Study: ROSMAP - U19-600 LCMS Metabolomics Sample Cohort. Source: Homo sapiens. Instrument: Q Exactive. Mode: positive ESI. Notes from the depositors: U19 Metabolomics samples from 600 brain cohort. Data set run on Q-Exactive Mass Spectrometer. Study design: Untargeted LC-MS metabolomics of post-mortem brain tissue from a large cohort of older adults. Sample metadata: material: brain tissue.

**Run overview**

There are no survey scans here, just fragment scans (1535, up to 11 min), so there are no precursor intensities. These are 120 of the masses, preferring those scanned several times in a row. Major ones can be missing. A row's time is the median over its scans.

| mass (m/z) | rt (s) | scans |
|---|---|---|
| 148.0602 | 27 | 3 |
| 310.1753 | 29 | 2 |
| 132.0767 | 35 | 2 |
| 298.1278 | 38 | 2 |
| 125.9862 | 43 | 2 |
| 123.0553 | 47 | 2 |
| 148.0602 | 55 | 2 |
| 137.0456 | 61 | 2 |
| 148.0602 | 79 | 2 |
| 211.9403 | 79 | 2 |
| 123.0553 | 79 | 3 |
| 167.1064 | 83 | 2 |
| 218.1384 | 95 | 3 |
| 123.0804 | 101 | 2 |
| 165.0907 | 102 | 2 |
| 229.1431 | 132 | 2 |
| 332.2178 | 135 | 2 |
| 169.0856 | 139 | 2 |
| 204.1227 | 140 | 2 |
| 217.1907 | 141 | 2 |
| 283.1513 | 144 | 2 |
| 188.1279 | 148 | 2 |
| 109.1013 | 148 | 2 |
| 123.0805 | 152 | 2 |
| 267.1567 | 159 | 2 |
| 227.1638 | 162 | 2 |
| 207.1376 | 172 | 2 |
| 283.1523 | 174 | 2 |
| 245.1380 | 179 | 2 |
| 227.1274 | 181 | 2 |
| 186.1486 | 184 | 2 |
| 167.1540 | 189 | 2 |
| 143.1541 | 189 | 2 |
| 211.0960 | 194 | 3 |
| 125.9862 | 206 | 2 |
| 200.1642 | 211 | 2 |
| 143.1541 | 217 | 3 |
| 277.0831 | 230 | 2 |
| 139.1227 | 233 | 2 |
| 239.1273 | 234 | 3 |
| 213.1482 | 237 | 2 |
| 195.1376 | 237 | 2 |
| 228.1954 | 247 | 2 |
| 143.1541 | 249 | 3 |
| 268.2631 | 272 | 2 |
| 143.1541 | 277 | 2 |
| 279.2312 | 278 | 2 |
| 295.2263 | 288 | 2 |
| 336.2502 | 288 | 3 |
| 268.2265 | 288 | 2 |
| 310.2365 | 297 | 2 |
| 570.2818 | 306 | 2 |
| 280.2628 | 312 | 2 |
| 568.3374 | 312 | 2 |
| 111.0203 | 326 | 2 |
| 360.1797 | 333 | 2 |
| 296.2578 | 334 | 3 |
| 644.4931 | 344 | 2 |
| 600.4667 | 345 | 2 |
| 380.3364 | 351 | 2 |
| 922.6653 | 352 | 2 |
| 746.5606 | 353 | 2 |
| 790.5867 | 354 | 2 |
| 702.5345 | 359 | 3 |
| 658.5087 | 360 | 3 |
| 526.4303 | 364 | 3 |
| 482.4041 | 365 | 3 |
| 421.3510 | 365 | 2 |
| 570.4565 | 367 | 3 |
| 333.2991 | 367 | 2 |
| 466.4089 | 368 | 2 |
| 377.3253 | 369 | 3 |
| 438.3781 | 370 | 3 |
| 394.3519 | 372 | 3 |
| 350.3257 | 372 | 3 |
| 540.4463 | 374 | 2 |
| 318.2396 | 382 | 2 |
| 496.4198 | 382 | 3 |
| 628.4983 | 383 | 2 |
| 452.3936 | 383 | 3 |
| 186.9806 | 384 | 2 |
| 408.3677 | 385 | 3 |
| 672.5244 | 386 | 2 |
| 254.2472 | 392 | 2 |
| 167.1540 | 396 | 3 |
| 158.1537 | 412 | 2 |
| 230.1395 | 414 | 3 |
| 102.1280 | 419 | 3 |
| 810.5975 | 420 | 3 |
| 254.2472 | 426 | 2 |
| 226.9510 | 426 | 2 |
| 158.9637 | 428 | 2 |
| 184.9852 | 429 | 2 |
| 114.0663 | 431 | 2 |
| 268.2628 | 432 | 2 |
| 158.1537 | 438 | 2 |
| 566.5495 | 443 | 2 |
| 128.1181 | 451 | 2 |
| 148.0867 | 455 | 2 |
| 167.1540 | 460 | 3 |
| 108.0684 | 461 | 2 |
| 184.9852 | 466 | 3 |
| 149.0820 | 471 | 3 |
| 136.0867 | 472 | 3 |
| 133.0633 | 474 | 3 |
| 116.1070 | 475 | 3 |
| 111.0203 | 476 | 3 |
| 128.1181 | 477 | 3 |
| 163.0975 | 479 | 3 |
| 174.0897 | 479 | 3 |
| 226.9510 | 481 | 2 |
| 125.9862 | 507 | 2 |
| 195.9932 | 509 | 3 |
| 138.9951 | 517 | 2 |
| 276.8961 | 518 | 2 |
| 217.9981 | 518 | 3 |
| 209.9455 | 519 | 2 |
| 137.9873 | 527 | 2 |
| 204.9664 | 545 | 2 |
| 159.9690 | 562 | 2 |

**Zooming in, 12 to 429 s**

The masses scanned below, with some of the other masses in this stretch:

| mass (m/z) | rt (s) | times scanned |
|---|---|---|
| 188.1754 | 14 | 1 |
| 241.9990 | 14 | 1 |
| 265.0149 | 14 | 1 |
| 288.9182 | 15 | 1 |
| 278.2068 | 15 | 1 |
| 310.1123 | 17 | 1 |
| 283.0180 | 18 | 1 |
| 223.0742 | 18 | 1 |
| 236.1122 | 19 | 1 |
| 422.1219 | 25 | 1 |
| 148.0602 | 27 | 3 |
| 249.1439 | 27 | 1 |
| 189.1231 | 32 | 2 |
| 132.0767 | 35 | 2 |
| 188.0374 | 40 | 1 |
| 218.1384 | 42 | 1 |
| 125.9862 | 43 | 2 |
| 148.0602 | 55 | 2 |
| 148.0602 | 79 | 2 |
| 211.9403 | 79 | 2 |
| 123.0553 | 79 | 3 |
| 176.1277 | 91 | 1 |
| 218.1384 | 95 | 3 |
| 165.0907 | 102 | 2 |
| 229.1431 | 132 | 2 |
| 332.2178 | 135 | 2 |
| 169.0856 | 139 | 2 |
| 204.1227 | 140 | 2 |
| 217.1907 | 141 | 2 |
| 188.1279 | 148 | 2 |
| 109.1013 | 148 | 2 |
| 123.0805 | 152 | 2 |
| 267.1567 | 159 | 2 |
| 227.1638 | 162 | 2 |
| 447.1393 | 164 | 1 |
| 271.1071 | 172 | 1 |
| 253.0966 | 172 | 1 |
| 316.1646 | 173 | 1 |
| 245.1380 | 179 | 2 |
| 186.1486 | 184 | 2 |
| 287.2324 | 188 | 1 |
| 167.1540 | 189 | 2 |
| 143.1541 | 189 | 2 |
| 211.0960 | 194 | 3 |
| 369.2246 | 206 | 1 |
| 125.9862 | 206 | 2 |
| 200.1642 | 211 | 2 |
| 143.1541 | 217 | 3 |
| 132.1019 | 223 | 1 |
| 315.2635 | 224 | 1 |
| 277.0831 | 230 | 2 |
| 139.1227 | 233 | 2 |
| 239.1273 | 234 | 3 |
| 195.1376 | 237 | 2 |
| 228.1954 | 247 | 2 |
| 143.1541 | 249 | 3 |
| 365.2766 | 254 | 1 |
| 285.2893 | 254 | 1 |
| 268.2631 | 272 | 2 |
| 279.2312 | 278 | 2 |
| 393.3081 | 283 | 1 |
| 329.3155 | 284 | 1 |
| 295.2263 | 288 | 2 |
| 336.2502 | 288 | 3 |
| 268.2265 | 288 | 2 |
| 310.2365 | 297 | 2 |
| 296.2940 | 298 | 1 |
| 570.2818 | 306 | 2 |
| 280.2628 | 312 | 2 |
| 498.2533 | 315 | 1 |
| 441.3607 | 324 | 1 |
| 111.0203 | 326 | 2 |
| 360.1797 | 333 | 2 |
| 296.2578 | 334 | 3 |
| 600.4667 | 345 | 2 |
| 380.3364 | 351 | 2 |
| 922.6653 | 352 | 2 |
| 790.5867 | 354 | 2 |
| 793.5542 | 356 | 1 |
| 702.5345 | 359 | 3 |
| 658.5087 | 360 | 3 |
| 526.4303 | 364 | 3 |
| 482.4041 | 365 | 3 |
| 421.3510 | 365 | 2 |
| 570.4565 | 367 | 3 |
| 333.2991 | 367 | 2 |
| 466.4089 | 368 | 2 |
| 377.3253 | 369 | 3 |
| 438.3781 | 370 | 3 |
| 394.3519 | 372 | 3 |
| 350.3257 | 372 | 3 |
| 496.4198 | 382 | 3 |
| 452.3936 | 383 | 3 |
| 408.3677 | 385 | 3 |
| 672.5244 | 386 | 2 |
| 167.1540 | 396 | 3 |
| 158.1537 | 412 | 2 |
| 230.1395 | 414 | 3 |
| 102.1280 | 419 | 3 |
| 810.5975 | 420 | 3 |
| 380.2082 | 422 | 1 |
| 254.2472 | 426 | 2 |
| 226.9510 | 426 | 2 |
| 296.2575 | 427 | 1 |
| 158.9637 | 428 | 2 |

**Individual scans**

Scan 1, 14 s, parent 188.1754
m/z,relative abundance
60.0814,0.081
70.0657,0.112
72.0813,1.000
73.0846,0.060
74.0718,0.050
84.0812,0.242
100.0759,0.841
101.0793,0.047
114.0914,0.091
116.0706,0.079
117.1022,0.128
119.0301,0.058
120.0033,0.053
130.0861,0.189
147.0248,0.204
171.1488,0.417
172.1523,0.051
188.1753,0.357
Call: Likely N1-Acetylspermidine, CC(=O)NCCCNCCCCN (C9H21N3O, [M+H]+). Class: Carboximidic acids and derivatives.
Candidates for C9H21N3O [M+H]+, with the chance of each: 0.78 N1-Acetylspermidine, CC(=O)NCCCNCCCCN; 0.03 N8-Acetylspermidine, CC(=O)NCCCCNCCCN; 0.19 none of these
Annotated peaks: m/z 188.1753 precursor; m/z 171.1488 C9H19N2O+ loss of NH3; m/z 117.1022 C5H13N2O+ loss of C4H9N; m/z 114.0914 C6H12NO+ loss of C3H10N2; m/z 100.0759 C5H10NO+ loss of C4H12N2; m/z 84.0812 C5H10N+; m/z 72.0813 C4H10N+; m/z 70.0657 C4H8N+; m/z 60.0814 C3H10N+

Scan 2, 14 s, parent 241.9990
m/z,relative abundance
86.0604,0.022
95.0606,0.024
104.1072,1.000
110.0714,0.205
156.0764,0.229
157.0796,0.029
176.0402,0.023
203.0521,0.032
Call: Likely inorganic or metal-containing ion. This scan alone may not settle the call.

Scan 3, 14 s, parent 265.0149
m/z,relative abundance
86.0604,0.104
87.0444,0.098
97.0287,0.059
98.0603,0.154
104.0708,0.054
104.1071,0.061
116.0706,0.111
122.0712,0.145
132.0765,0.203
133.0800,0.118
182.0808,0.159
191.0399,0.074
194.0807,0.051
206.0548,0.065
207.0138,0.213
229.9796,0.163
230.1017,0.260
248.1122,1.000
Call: Losses from the precursor: H2O + NH3 to 229.9796. By mass alone: 97.0287 C5H5O2+. Formula: undetermined. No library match.

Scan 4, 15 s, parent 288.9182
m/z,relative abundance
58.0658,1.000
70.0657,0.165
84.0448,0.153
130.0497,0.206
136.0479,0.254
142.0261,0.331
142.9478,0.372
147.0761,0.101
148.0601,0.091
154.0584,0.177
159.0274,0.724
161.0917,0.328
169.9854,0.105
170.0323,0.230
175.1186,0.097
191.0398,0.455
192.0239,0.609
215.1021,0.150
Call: Likely inorganic or metal-containing ion. This scan alone may not settle the call.

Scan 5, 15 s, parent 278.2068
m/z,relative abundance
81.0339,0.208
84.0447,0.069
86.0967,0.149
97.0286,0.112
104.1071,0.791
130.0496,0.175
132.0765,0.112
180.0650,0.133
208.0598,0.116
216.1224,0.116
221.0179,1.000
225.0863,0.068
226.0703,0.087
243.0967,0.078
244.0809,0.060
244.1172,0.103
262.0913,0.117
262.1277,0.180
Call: Best ion formula, uncertain: C12H28N3O4+. Another ion of the same compound would help confirm this. Some main peaks are unassigned, so the spectrum may be mixed.

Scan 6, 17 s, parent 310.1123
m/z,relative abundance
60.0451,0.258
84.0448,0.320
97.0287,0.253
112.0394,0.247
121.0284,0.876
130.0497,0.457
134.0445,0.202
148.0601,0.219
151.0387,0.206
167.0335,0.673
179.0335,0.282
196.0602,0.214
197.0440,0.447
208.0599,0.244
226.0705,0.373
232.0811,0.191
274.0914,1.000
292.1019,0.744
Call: [M+H]+ of C11H19NO9; best candidate, uncertain: N-acetylneuraminate, CC(=O)NC1C(O)CC(O)(C(=O)O)OC1C(O)C(O)CO. Class: Organooxygen compounds.
Candidates for C11H19NO9 [M+H]+, with the chance of each: 0.62 N-acetylneuraminate, CC(=O)NC1C(O)CC(O)(C(=O)O)OC1C(O)C(O)CO; 0.08 Aceneuramic acid, CC(=O)NC(C(O)CC(=O)C(=O)O)C(O)C(O)C(O)CO; 0.04 CC(=O)NC(C(O)C(O)CO)C1OC(O)(C(=O)O)CC1O; 0.03 CC(=O)NC1C(O)CC2(OC1C(O)C(O)CO)OC2(O)O; 0.23 none of these
Annotated peaks: m/z 232.0811 C9H14NO6+ loss of C2H6O3; m/z 226.0705 C10H12NO5+; m/z 208.0599 C10H10NO4+; m/z 197.0440 C9H9O5+; m/z 196.0602 C9H10NO4+; m/z 179.0335 C9H7O4+; m/z 167.0335 C8H7O4+; m/z 151.0387 C8H7O3+; m/z 148.0601 C5H10NO4+; m/z 134.0445 C4H8NO4+; m/z 130.0497 C5H8NO3+; m/z 121.0284 C7H5O2+; m/z 112.0394 C5H6NO2+; m/z 97.0287 C5H5O2+; m/z 84.0448 C4H6NO+; m/z 60.0451 C2H6NO+

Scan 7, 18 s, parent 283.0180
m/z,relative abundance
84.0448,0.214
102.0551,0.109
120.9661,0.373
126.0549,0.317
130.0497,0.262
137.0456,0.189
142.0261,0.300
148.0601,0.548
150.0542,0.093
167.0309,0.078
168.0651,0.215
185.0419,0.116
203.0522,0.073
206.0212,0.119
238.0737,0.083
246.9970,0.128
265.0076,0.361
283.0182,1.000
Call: Likely formula C6H13O9P ([M+Na]+, ion C6H13NaO9P+). Some main peaks are unassigned, so the spectrum may be mixed.

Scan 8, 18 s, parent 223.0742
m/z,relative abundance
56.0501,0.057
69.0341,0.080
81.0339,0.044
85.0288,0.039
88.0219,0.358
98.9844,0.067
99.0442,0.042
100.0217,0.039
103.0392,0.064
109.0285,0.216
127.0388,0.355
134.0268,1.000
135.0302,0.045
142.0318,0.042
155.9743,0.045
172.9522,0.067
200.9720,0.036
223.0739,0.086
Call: Likely Cystathionine, NC(CCSCC(N)C(=O)O)C(=O)O (C7H14N2O4S, [M+H]+). Class: Carboxylic acids and derivatives.
Candidates for C7H14N2O4S [M+H]+, with the chance of each: 0.82 Cystathionine, NC(CCSCC(N)C(=O)O)C(=O)O; 0.18 none of these
Annotated peaks: m/z 223.0739 precursor; m/z 142.0318 C6H8NOS+; m/z 134.0268 C4H8NO2S+ loss of C3H7NO2; m/z 127.0388 C6H7O3+; m/z 109.0285 C6H5O2+; m/z 103.0392 C4H7O3+; m/z 99.0442 C5H7O2+; m/z 88.0219 C3H6NS+; m/z 81.0339 C5H5O+; m/z 69.0341 C4H5O+; m/z 56.0501 C3H6N+

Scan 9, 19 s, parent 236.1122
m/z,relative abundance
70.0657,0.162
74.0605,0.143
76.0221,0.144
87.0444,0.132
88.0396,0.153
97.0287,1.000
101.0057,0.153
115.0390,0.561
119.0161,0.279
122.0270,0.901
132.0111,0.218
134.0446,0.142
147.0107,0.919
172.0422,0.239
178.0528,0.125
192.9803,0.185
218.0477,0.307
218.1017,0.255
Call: The ion is C9H18NO6+. This scan alone may not settle the call. Some main peaks are unassigned, so the spectrum may be mixed.

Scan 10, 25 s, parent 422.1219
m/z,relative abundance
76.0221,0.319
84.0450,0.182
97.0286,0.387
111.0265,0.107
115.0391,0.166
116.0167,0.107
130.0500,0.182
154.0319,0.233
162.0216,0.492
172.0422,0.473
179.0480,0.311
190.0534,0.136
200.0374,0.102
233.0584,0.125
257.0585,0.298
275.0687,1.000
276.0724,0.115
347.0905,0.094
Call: Likely formula C15H23N3O9S ([M+H]+, ion C15H24N3O9S+). Class: Carboxylic acids and derivatives.
Annotated peaks: m/z 347.0905 C13H19N2O7S+ loss of C2H5NO2; m/z 257.0585 C10H13N2O4S+; m/z 233.0584 C8H13N2O4S+; m/z 200.0374 C8H10NO3S+; m/z 190.0534 C7H12NO3S+; m/z 172.0422 C7H10NO2S+; m/z 162.0216 C5H8NO3S+; m/z 154.0319 C7H8NOS+; m/z 130.0500 C5H8NO3+; m/z 116.0167 C4H6NOS+; m/z 115.0391 C5H7O3+; m/z 111.0265 C6H7S+; m/z 97.0286 C5H5O2+; m/z 84.0450 C4H6NO+; m/z 76.0221 C2H6NS+

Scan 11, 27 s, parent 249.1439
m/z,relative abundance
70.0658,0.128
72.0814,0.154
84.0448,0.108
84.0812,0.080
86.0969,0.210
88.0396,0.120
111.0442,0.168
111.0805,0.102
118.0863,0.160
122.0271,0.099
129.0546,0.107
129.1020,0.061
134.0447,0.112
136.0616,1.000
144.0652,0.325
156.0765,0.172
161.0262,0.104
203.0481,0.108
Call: By mass alone: 136.0616 C5H6N5+, 129.1020 C6H13N2O+, 129.0546 C6H9O3+, 118.0863 C5H12NO2+, 111.0805 C7H11O+, 88.0396 C3H6NO2+, 86.0969 C5H12N+, 84.0812 C5H10N+, 84.0448 C4H6NO+. Formula: undetermined. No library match.

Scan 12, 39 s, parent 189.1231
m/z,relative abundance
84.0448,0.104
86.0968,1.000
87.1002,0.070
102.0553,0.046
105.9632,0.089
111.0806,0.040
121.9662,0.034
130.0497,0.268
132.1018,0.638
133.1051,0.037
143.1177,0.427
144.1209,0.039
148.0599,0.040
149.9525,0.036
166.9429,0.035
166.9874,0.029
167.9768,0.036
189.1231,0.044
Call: Likely formula C8H16N2O3 ([M+H]+, ion C8H17N2O3+). Class: Carboxylic acids and derivatives.
Annotated peaks: m/z 189.1231 precursor; m/z 143.1177 C7H15N2O+ loss of CH2O2; m/z 132.1018 C6H14NO2+ loss of C2H3NO; m/z 130.0497 C5H8NO3+ loss of C3H9N; m/z 102.0553 C4H8NO2+ loss of C4H9NO; m/z 86.0968 C5H12N+; m/z 84.0448 C4H6NO+

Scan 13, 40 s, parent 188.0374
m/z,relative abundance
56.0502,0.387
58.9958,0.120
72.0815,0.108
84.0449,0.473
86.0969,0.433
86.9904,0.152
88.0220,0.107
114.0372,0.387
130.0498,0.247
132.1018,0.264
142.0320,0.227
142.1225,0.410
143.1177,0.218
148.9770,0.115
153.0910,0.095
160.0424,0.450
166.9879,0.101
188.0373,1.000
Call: Best ion formula, uncertain: C7H10NO3S+.
Annotated peaks: m/z 188.0373 precursor; m/z 160.0424 C6H10NO2S+ loss of CO; m/z 142.0320 C6H8NOS+ loss of CH2O2; m/z 130.0498 C5H8NO3+ loss of C2H2S; m/z 114.0372 C5H8NS+ loss of C2H2O3; m/z 88.0220 C3H6NS+; m/z 86.9904 C3H3OS+; m/z 84.0449 C4H6NO+; m/z 72.0815 C4H10N+; m/z 58.9958 C2H3S+; m/z 56.0502 C3H6N+

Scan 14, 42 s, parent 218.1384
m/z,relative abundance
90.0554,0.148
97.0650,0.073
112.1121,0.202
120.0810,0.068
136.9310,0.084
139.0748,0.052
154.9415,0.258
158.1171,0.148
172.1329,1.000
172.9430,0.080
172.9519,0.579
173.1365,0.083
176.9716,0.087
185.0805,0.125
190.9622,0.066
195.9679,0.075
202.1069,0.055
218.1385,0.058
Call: The ion is C10H20NO4+. Class: Carboxylic acids and derivatives.
Annotated peaks: m/z 218.1385 precursor; m/z 202.1069 C9H16NO4+ loss of CH4; m/z 172.1329 C9H18NO2+ loss of CH2O2; m/z 158.1171 C8H16NO2+ loss of C2H4O2; m/z 139.0748 C8H11O2+; m/z 120.0810 C8H10N+; m/z 112.1121 C7H14N+; m/z 97.0650 C6H9O+; m/z 90.0554 C3H8NO2+

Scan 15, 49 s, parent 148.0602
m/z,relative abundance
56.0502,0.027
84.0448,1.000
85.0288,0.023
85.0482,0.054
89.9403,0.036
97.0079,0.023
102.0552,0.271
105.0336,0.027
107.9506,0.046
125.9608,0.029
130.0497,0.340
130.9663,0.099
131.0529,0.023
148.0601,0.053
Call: [M+H]+ of glutamic acid (C5H9NO4); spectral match. C(CC(=O)O)C(N)C(=O)O. Class: Organic acids and derivatives / Carboxylic acids and derivatives.
Annotated peaks: m/z 148.0601 precursor; m/z 130.0497 C5H8NO3+ loss of H2O; m/z 102.0552 C4H8NO2+ loss of CH2O2; m/z 85.0288 C4H5O2+ loss of CH5NO2; m/z 84.0448 C4H6NO+ loss of CH2O2 + H2O; m/z 56.0502 C3H6N+ loss of C2H4O4

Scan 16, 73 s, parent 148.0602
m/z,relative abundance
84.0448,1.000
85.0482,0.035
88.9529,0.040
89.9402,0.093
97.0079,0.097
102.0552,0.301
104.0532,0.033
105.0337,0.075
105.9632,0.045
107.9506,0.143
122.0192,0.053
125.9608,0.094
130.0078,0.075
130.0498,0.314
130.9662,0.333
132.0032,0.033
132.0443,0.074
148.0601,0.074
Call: glutamic acid, NC(CCC(=O)O)C(=O)O; C5H9NO4, [M+H]+. No standard was run. Class: Carboxylic acids and derivatives.
Candidates for C5H9NO4 [M+H]+, with the chance of each: 0.94 glutamic acid, NC(CCC(=O)O)C(=O)O; 0.06 none of these
Annotated peaks: m/z 148.0601 precursor; m/z 130.0498 C5H8NO3+ loss of H2O; m/z 102.0552 C4H8NO2+ loss of CH2O2; m/z 84.0448 C4H6NO+ loss of CH2O2 + H2O

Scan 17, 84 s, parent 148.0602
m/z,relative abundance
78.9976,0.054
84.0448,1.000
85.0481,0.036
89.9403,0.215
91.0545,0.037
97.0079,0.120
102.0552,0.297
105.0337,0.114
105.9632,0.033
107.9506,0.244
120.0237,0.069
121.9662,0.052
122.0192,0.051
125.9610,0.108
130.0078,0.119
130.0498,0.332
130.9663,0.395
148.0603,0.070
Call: glutamic acid, NC(CCC(=O)O)C(=O)O; C5H9NO4, [M+H]+. No standard was run. Class: Carboxylic acids and derivatives.
Candidates for C5H9NO4 [M+H]+, with the chance of each: 0.94 glutamic acid, NC(CCC(=O)O)C(=O)O; 0.06 none of these
Annotated peaks: m/z 148.0603 precursor; m/z 130.0498 C5H8NO3+ loss of H2O; m/z 102.0552 C4H8NO2+ loss of CH2O2; m/z 84.0448 C4H6NO+ loss of CH2O2 + H2O

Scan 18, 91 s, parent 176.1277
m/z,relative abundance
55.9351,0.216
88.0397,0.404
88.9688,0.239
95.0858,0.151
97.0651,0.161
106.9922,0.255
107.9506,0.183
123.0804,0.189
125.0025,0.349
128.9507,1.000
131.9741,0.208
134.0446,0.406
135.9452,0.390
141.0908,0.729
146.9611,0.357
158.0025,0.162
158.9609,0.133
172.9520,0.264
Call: The ion is C8H18NO3+. Some main peaks are unassigned, so the spectrum may be mixed.

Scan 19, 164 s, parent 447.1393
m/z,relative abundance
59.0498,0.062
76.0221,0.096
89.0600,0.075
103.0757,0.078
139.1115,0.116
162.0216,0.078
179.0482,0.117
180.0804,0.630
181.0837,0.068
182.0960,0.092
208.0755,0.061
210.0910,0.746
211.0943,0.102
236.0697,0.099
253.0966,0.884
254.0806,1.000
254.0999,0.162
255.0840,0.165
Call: [M+H]+ of C21H22N2O9; a weak lead is NC(=O)N1c2ccccc2C(O)C(OC2OC(C(=O)O)C(O)C(O)C2O)c2ccccc21 or something close to it.
Annotated peaks: m/z 254.0806 C15H12NO3+; m/z 253.0966 C15H13N2O2+; m/z 210.0910 C14H12NO+; m/z 208.0755 C14H10NO+; m/z 182.0960 C13H12N+; m/z 180.0804 C13H10N+; m/z 139.1115 C9H15O+; m/z 103.0757 C5H11O2+; m/z 89.0600 C4H9O2+; m/z 59.0498 C3H7O+

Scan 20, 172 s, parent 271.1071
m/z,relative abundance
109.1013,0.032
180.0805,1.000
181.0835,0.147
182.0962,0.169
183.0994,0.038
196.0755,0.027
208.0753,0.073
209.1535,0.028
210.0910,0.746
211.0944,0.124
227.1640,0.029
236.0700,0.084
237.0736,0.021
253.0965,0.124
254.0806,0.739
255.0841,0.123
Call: Likely 10,11-Dihydro-10,11-dihydroxycarbamazepine, NC(=O)N1c2ccccc2C(O)C(O)c2ccccc21 (C15H14N2O3, [M+H]+). Class: Benzazepines.
Candidates for C15H14N2O3 [M+H]+, with the chance of each: 0.79 10,11-Dihydro-10,11-dihydroxycarbamazepine, NC(=O)N1c2ccccc2C(O)C(O)c2ccccc21; 0.06 NC(=O)N1C2=CC(O)C(O)C=C2C=Cc2ccccc21; 0.15 none of these
Annotated peaks: m/z 254.0806 C15H12NO3+ loss of NH3; m/z 236.0700 C15H10NO2+ loss of H2O + NH3; m/z 210.0910 C14H12NO+ loss of CH3NO2; m/z 208.0753 C14H10NO+ loss of CH5NO2; m/z 182.0962 C13H12N+ loss of C2H3NO3; m/z 180.0805 C13H10N+ loss of C2H5NO3

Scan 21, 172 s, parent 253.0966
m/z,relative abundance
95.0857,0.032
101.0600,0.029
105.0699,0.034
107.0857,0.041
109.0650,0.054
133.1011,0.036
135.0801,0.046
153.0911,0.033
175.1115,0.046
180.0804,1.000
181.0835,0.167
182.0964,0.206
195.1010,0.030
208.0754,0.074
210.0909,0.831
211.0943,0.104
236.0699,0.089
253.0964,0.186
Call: Appears at about the same time as scan 20, and together they fit one molecule, C15H14N2O3, as [M+H]+ there and [M+H-H2O]+ here. From this scan alone: [M+H]+ of C15H12N2O2; best candidate, uncertain: Oxcarbazepine, NC(=O)N1c2ccccc2CC(=O)c2ccccc21. Class: Benzazepines.
Candidates for C15H12N2O2 [M+H]+, with the chance of each: 0.59 Oxcarbazepine, NC(=O)N1c2ccccc2CC(=O)c2ccccc21; 0.19 Carbamazepine-10,11-epoxide, NC(=O)N1c2ccccc2C2OC2c2ccccc21; 0.22 none of these
Annotated peaks: m/z 253.0964 precursor; m/z 236.0699 C15H10NO2+ loss of NH3; m/z 210.0909 C14H12NO+ loss of HNCO; m/z 208.0754 C14H10NO+ loss of CH3NO; m/z 182.0964 C13H12N+ loss of C2HNO2; m/z 180.0804 C13H10N+ loss of C2H3NO2; m/z 109.0650 C7H9O+

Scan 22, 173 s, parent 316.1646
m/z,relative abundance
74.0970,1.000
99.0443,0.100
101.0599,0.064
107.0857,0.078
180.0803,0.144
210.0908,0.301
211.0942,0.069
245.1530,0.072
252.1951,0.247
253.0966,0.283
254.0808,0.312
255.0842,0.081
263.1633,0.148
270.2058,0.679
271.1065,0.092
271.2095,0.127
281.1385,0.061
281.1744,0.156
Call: By mass alone: 107.0857 C8H11+, 101.0599 C5H9O2+, 99.0443 C5H7O2+, 74.0970 C4H12N+. Formula: undetermined. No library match.

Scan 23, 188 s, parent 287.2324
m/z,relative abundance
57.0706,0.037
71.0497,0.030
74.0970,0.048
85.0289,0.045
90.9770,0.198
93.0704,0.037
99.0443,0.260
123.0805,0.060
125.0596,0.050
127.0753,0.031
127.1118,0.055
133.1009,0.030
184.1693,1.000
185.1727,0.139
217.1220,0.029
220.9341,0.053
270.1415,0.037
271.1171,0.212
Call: Likely carboxymethyl-dimethyl-[3-(octanoylamino)propyl]azanium, CCCCCCCC(=O)NCCC[N+](C)(C)CC(=O)[O-] (C15H30N2O3, [M+H]+). Class: Carboxylic acids and derivatives.
Candidates for C15H30N2O3 [M+H]+, with the chance of each: 0.72 carboxymethyl-dimethyl-[3-(octanoylamino)propyl]azanium, CCCCCCCC(=O)NCCC[N+](C)(C)CC(=O)[O-]; 0.28 none of these
Annotated peaks: m/z 184.1693 C11H22NO+; m/z 127.1118 C8H15O+; m/z 125.0596 C7H9O2+; m/z 123.0805 C8H11O+; m/z 99.0443 C5H7O2+; m/z 85.0289 C4H5O2+; m/z 74.0970 C4H12N+

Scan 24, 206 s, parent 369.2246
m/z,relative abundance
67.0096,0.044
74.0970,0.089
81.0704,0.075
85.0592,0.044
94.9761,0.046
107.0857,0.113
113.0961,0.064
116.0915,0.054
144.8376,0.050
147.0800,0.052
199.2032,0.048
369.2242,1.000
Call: Best ion formula, uncertain: C18H34NaO6+. Another ion of the same compound would help confirm this.

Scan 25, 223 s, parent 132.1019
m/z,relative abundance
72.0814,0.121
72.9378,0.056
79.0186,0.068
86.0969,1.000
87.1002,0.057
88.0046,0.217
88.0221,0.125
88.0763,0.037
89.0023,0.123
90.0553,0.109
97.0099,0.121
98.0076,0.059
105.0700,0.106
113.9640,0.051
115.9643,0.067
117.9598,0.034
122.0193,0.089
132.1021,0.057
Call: [M+H]+ of C6H13NO2; a weak lead is Leucine, CC(C)CC(N)C(=O)O or something close to it. Class: Carboxylic acids and derivatives.
Annotated peaks: m/z 132.1021 precursor; m/z 90.0553 C3H8NO2+ loss of C3H6; m/z 86.0969 C5H12N+ loss of CH2O2; m/z 72.0814 C4H10N+ loss of C2H4O2

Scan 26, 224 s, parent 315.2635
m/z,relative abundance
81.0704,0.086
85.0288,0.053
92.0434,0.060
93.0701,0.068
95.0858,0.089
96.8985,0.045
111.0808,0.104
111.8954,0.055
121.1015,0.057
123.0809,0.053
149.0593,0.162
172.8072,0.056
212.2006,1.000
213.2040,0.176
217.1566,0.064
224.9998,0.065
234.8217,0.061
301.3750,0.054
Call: [M+H]+ of C17H34N2O3; best candidate, uncertain: 2-[3-(decanoylamino)propyl-dimethylazaniumyl]acetate, CCCCCCCCCC(=O)NCCC[N+](C)(C)CC(=O)[O-].
Candidates for C17H34N2O3 [M+H]+, with the chance of each: 0.62 2-[3-(decanoylamino)propyl-dimethylazaniumyl]acetate, CCCCCCCCCC(=O)NCCC[N+](C)(C)CC(=O)[O-]; 0.38 none of these
Annotated peaks: m/z 212.2006 C13H26NO+; m/z 149.0593 C9H9O2+; m/z 123.0809 C8H11O+; m/z 121.1015 C9H13+; m/z 111.0808 C7H11O+; m/z 95.0858 C7H11+; m/z 93.0701 C7H9+; m/z 85.0288 C4H5O2+; m/z 81.0704 C6H9+

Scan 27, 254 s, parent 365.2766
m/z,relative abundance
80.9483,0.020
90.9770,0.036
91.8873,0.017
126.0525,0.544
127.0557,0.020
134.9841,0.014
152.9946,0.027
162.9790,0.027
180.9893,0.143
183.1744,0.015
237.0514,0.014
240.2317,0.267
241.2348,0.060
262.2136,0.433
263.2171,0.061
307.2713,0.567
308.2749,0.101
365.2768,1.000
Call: The ion is C19H38N2NaO3+. Class: Carboxylic acids and derivatives.
Annotated peaks: m/z 365.2768 precursor; m/z 262.2136 C15H29NNaO+; m/z 240.2317 C15H30NO+; m/z 126.0525 C4H9NNaO2+

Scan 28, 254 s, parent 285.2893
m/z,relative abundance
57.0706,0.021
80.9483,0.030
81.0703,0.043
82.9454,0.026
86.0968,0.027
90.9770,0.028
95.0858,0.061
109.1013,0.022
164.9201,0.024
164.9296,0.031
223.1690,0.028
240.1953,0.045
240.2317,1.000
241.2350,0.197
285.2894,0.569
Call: [M+H]+ of C17H36N2O; probably N-[3-(Dimethylamino)propyl]dodecanamide, CCCCCCCCCCCC(=O)NCCCN(C)C or a near isomer. Class: Fatty Acyls.
Annotated peaks: m/z 285.2894 precursor; m/z 240.2317 C15H30NO+ loss of C2H7N; m/z 95.0858 C7H11+; m/z 81.0703 C6H9+

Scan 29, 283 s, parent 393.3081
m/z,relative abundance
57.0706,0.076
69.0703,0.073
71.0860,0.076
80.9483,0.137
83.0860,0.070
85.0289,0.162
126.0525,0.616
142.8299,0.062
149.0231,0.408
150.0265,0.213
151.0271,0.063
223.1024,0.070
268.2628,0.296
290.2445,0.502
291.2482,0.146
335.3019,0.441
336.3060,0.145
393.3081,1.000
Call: The ion is C21H42N2NaO3+. Another ion of the same compound would help confirm this.

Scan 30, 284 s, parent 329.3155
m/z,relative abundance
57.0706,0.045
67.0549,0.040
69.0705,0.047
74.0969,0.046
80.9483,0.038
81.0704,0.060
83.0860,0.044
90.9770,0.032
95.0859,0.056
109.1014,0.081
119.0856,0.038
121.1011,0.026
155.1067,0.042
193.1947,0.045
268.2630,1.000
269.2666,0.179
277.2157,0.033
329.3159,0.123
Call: [M+H]+ of C19H40N2O2; a weak lead is N,N-dimethyl-3-(tetradecanoylamino)propan-1-amine oxide, CCCCCCCCCCCCCC(=O)NCCC[N+](C)(C)[O-] or something close to it. Class: Fatty Acyls.
Annotated peaks: m/z 329.3159 precursor; m/z 268.2630 C17H34NO+ loss of C2H7NO; m/z 155.1067 C9H15O2+; m/z 109.1014 C8H13+; m/z 95.0859 C7H11+; m/z 83.0860 C6H11+; m/z 81.0704 C6H9+; m/z 74.0969 C4H12N+; m/z 69.0705 C5H9+; m/z 57.0706 C4H9+

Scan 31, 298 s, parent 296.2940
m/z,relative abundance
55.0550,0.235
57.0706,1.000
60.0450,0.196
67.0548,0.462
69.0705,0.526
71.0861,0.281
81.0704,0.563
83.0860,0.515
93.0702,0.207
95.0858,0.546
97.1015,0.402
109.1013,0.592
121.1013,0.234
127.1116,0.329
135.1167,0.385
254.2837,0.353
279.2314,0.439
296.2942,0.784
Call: Best ion formula, uncertain: C19H38NO+.
Annotated peaks: m/z 296.2942 precursor; m/z 254.2837 C17H36N+ loss of C2H2O; m/z 135.1167 C10H15+; m/z 127.1116 C8H15O+; m/z 121.1013 C9H13+; m/z 109.1013 C8H13+; m/z 97.1015 C7H13+; m/z 95.0858 C7H11+; m/z 93.0702 C7H9+; m/z 83.0860 C6H11+; m/z 81.0704 C6H9+; m/z 71.0861 C5H11+; m/z 69.0705 C5H9+; m/z 67.0548 C5H7+; m/z 60.0450 C2H6NO+; m/z 57.0706 C4H9+; m/z 55.0550 C4H7+

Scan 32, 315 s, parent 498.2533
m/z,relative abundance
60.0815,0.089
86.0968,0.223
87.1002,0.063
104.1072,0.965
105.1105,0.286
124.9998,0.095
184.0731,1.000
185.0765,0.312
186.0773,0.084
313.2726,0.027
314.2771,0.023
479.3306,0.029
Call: By mass alone: 104.1072 C5H14NO+, 86.0968 C5H12N+. Formula: undetermined. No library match.

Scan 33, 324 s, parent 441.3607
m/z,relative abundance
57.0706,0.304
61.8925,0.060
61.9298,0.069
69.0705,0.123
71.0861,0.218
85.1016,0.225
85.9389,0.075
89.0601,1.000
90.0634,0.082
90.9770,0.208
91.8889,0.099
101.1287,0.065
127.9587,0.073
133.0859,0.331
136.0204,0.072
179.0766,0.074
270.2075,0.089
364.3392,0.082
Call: Best ion formula, uncertain: C22H50NO7+. What was isolated is the M+1 isotope of that ion.

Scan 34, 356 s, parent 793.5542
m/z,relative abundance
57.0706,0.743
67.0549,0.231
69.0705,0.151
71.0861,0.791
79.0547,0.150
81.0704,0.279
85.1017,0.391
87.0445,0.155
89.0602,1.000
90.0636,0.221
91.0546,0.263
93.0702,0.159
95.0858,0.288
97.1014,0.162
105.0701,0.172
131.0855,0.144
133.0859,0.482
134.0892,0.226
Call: By mass alone: 133.0859 C6H13O3+, 131.0855 C10H11+, 105.0701 C8H9+, 97.1014 C7H13+, 95.0858 C7H11+, 93.0702 C7H9+, 91.0546 C7H7+, 89.0602 C4H9O2+, 87.0445 C4H7O2+, 85.1017 C6H13+, 81.0704 C6H9+, 79.0547 C6H7+. Formula: undetermined. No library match.

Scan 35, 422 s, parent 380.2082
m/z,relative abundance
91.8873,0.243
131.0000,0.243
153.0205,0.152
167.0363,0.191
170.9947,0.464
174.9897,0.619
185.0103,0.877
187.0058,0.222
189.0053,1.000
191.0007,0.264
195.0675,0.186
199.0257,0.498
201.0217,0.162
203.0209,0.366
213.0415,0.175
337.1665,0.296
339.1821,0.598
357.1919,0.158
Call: Likely metal adduct ion.

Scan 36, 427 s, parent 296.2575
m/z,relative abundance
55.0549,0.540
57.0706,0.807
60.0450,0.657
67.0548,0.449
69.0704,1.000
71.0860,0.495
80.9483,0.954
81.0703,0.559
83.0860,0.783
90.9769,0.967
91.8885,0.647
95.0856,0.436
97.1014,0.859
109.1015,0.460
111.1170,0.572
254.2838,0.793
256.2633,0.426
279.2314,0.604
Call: The ion is C18H34NO2+. This scan alone may not settle the call.
Annotated peaks: m/z 279.2314 C18H31O2+ loss of NH3; m/z 111.1170 C8H15+; m/z 109.1015 C8H13+; m/z 97.1014 C7H13+; m/z 95.0856 C7H11+; m/z 83.0860 C6H11+; m/z 81.0703 C6H9+; m/z 71.0860 C5H11+; m/z 69.0704 C5H9+; m/z 67.0548 C5H7+; m/z 60.0450 C2H6NO+; m/z 57.0706 C4H9+; m/z 55.0549 C4H7+

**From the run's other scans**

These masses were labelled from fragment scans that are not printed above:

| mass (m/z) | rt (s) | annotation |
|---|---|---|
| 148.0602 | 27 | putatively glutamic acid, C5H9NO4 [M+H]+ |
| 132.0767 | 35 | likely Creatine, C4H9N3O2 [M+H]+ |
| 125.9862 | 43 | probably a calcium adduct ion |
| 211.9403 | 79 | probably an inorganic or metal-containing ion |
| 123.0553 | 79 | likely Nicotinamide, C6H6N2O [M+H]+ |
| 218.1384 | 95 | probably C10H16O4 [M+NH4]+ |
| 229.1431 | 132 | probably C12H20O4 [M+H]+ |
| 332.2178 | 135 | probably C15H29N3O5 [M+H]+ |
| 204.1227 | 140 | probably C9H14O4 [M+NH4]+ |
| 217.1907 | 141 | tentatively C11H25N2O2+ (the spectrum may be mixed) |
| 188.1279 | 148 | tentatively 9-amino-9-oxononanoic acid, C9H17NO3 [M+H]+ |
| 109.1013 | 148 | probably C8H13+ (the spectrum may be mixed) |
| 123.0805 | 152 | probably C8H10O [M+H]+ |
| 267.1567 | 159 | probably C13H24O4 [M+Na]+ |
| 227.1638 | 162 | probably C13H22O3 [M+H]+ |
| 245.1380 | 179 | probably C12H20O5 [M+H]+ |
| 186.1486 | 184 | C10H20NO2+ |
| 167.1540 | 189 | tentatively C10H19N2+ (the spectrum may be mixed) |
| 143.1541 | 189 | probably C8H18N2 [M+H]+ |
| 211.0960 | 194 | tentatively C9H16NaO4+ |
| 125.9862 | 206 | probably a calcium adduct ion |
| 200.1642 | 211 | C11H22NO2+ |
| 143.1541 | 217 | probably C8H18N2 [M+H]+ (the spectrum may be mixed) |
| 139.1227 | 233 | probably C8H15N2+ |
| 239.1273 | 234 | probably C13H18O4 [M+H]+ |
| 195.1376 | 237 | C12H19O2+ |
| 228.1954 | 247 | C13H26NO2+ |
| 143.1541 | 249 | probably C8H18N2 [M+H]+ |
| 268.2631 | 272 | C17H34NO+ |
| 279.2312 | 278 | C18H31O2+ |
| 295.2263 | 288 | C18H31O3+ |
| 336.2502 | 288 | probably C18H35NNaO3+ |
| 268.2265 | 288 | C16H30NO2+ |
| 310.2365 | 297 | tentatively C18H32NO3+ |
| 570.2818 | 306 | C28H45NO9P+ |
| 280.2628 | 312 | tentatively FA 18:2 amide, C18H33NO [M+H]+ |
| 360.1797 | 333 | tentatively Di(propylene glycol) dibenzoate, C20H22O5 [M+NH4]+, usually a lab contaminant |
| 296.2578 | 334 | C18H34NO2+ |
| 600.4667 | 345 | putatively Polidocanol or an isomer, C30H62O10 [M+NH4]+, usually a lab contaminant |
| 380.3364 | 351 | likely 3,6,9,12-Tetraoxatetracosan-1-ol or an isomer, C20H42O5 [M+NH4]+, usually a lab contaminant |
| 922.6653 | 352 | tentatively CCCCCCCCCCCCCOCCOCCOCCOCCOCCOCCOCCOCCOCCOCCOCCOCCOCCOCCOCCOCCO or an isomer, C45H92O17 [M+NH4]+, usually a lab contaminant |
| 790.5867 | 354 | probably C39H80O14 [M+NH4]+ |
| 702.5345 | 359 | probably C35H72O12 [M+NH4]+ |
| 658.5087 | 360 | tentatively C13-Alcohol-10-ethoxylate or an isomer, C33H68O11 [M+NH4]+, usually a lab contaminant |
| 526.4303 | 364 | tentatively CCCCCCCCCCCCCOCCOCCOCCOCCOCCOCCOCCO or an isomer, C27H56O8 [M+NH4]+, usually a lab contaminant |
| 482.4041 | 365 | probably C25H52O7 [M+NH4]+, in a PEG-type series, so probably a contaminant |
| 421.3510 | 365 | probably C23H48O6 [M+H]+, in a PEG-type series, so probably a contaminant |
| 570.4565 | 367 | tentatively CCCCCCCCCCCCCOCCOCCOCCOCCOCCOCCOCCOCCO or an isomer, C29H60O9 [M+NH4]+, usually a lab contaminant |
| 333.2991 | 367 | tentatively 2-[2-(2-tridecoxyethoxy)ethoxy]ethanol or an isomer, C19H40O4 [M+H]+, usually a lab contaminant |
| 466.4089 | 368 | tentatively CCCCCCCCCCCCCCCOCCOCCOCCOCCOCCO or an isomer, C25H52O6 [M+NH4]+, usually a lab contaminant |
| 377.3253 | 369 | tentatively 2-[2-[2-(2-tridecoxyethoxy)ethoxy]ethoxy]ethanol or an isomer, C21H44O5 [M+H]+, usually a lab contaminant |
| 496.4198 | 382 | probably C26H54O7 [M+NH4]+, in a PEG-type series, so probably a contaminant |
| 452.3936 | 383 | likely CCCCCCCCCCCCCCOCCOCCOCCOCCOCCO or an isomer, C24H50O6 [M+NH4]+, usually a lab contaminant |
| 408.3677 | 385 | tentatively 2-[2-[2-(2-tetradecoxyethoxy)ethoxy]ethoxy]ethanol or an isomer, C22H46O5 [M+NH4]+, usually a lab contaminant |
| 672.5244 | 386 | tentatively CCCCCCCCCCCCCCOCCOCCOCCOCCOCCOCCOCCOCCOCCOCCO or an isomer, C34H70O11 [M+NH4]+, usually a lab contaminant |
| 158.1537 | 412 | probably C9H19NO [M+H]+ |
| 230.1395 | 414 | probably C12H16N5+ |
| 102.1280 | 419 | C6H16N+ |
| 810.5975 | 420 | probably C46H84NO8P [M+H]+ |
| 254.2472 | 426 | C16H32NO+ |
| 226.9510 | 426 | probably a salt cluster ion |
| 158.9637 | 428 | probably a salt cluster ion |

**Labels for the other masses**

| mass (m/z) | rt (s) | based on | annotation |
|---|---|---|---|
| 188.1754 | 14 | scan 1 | likely N1-Acetylspermidine, C9H21N3O [M+H]+ |
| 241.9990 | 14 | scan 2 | probably an inorganic or metal-containing ion |
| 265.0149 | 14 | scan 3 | unknown |
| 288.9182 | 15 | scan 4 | probably an inorganic or metal-containing ion |
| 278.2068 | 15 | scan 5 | tentatively C12H28N3O4+ (the spectrum may be mixed) |
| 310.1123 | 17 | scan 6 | tentatively N-acetylneuraminate, C11H19NO9 [M+H]+ |
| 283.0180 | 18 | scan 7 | probably C6H13O9P [M+Na]+ (the spectrum may be mixed) |
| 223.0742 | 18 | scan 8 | likely Cystathionine, C7H14N2O4S [M+H]+ |
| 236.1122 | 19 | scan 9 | probably C9H18NO6+ (the spectrum may be mixed) |
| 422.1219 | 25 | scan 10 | probably C15H23N3O9S [M+H]+ |
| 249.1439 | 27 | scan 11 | unknown |
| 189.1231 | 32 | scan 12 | probably C8H16N2O3 [M+H]+ |
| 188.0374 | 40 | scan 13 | tentatively C7H10NO3S+ |
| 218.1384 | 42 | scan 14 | C10H20NO4+ |
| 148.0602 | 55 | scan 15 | putatively glutamic acid, C5H9NO4 [M+H]+ |
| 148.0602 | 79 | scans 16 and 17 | glutamic acid, C5H9NO4 [M+H]+ |
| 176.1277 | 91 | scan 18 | probably C8H18NO3+ (the spectrum may be mixed) |
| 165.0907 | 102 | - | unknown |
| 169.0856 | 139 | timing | probably [M+H-H2O]+ of the molecule that gives 204.1227 (C9H14O4) |
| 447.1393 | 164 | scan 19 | tentatively NC(=O)N1c2ccccc2C(O)C(OC2OC(C(=O)O)C(O)C(O)C2O)c2ccccc21 or an isomer, C21H22N2O9 [M+H]+ |
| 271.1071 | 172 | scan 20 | likely 10,11-Dihydro-10,11-dihydroxycarbamazepine, C15H14N2O3 [M+H]+ |
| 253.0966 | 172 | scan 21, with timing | tentatively Oxcarbazepine, C15H12N2O2 [M+H]+, though it may just be [M+H-H2O]+ of the molecule that gives 271.1071 (likely 10,11-Dihydro-10,11-dihydroxycarbamazepine) |
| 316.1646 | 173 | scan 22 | unknown |
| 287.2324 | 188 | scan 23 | likely carboxymethyl-dimethyl-[3-(octanoylamino)propyl]azanium, C15H30N2O3 [M+H]+, usually a lab contaminant |
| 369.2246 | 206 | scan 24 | tentatively C18H34NaO6+ |
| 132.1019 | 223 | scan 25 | tentatively Leucine or an isomer, C6H13NO2 [M+H]+ |
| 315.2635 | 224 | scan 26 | tentatively 2-[3-(decanoylamino)propyl-dimethylazaniumyl]acetate, C17H34N2O3 [M+H]+, usually a lab contaminant |
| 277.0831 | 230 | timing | probably [M+K]+ of the molecule that gives 239.1273 (C13H18O4) |
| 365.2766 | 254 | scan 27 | C19H38N2NaO3+ |
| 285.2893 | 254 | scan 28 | likely N-[3-(Dimethylamino)propyl]dodecanamide or an isomer, C17H36N2O [M+H]+, usually a lab contaminant |
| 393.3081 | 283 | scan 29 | probably C21H42N2NaO3+ |
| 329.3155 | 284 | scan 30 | tentatively N,N-dimethyl-3-(tetradecanoylamino)propan-1-amine oxide or an isomer, C19H40N2O2 [M+H]+, usually a lab contaminant |
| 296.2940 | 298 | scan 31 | tentatively C19H38NO+ |
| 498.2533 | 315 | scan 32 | unknown |
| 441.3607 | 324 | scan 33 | perhaps an isotope peak of C22H50NO7+ |
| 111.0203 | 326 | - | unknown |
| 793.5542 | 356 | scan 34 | unknown |
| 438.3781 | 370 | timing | probably [M+NH4]+ of the molecule that gives 421.3510 (C23H48O6), in a PEG-type series, so probably a contaminant |
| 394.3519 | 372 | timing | probably [M+NH4]+ of the molecule that gives 377.3253 (C21H44O5), usually a lab contaminant |
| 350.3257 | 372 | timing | probably [M+NH4]+ of the molecule that gives 333.2991 (tentatively 2-[2-(2-tridecoxyethoxy)ethoxy]ethanol or an isomer), usually a lab contaminant |
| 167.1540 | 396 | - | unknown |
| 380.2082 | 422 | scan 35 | probably a metal adduct ion |
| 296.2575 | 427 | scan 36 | probably C18H34NO2+ |

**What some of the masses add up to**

- At 140 s, 2 masses probably come from one molecule, C9H14O4: 204.1227 [M+NH4]+ and 169.0856 [M+H-H2O]+.
- At 234 s, 2 masses probably come from one molecule, C13H18O4: 239.1273 [M+H]+ and 277.0831 [M+K]+.
- At 365 s, 2 masses probably come from one molecule, C23H48O6, in a PEG-type series, so probably a contaminant: 421.3510 [M+H]+ and 438.3781 [M+NH4]+.
- At 367 s, 2 masses probably come from one molecule, tentatively 2-[2-(2-tridecoxyethoxy)ethoxy]ethanol or an isomer (C19H40O4), usually a lab contaminant: 333.2991 [M+H]+ and 350.3257 [M+NH4]+.
- At 369 s, 2 masses probably come from one molecule, tentatively 2-[2-[2-(2-tridecoxyethoxy)ethoxy]ethoxy]ethanol or an isomer (C21H44O5), usually a lab contaminant: 377.3253 [M+H]+ and 394.3519 [M+NH4]+.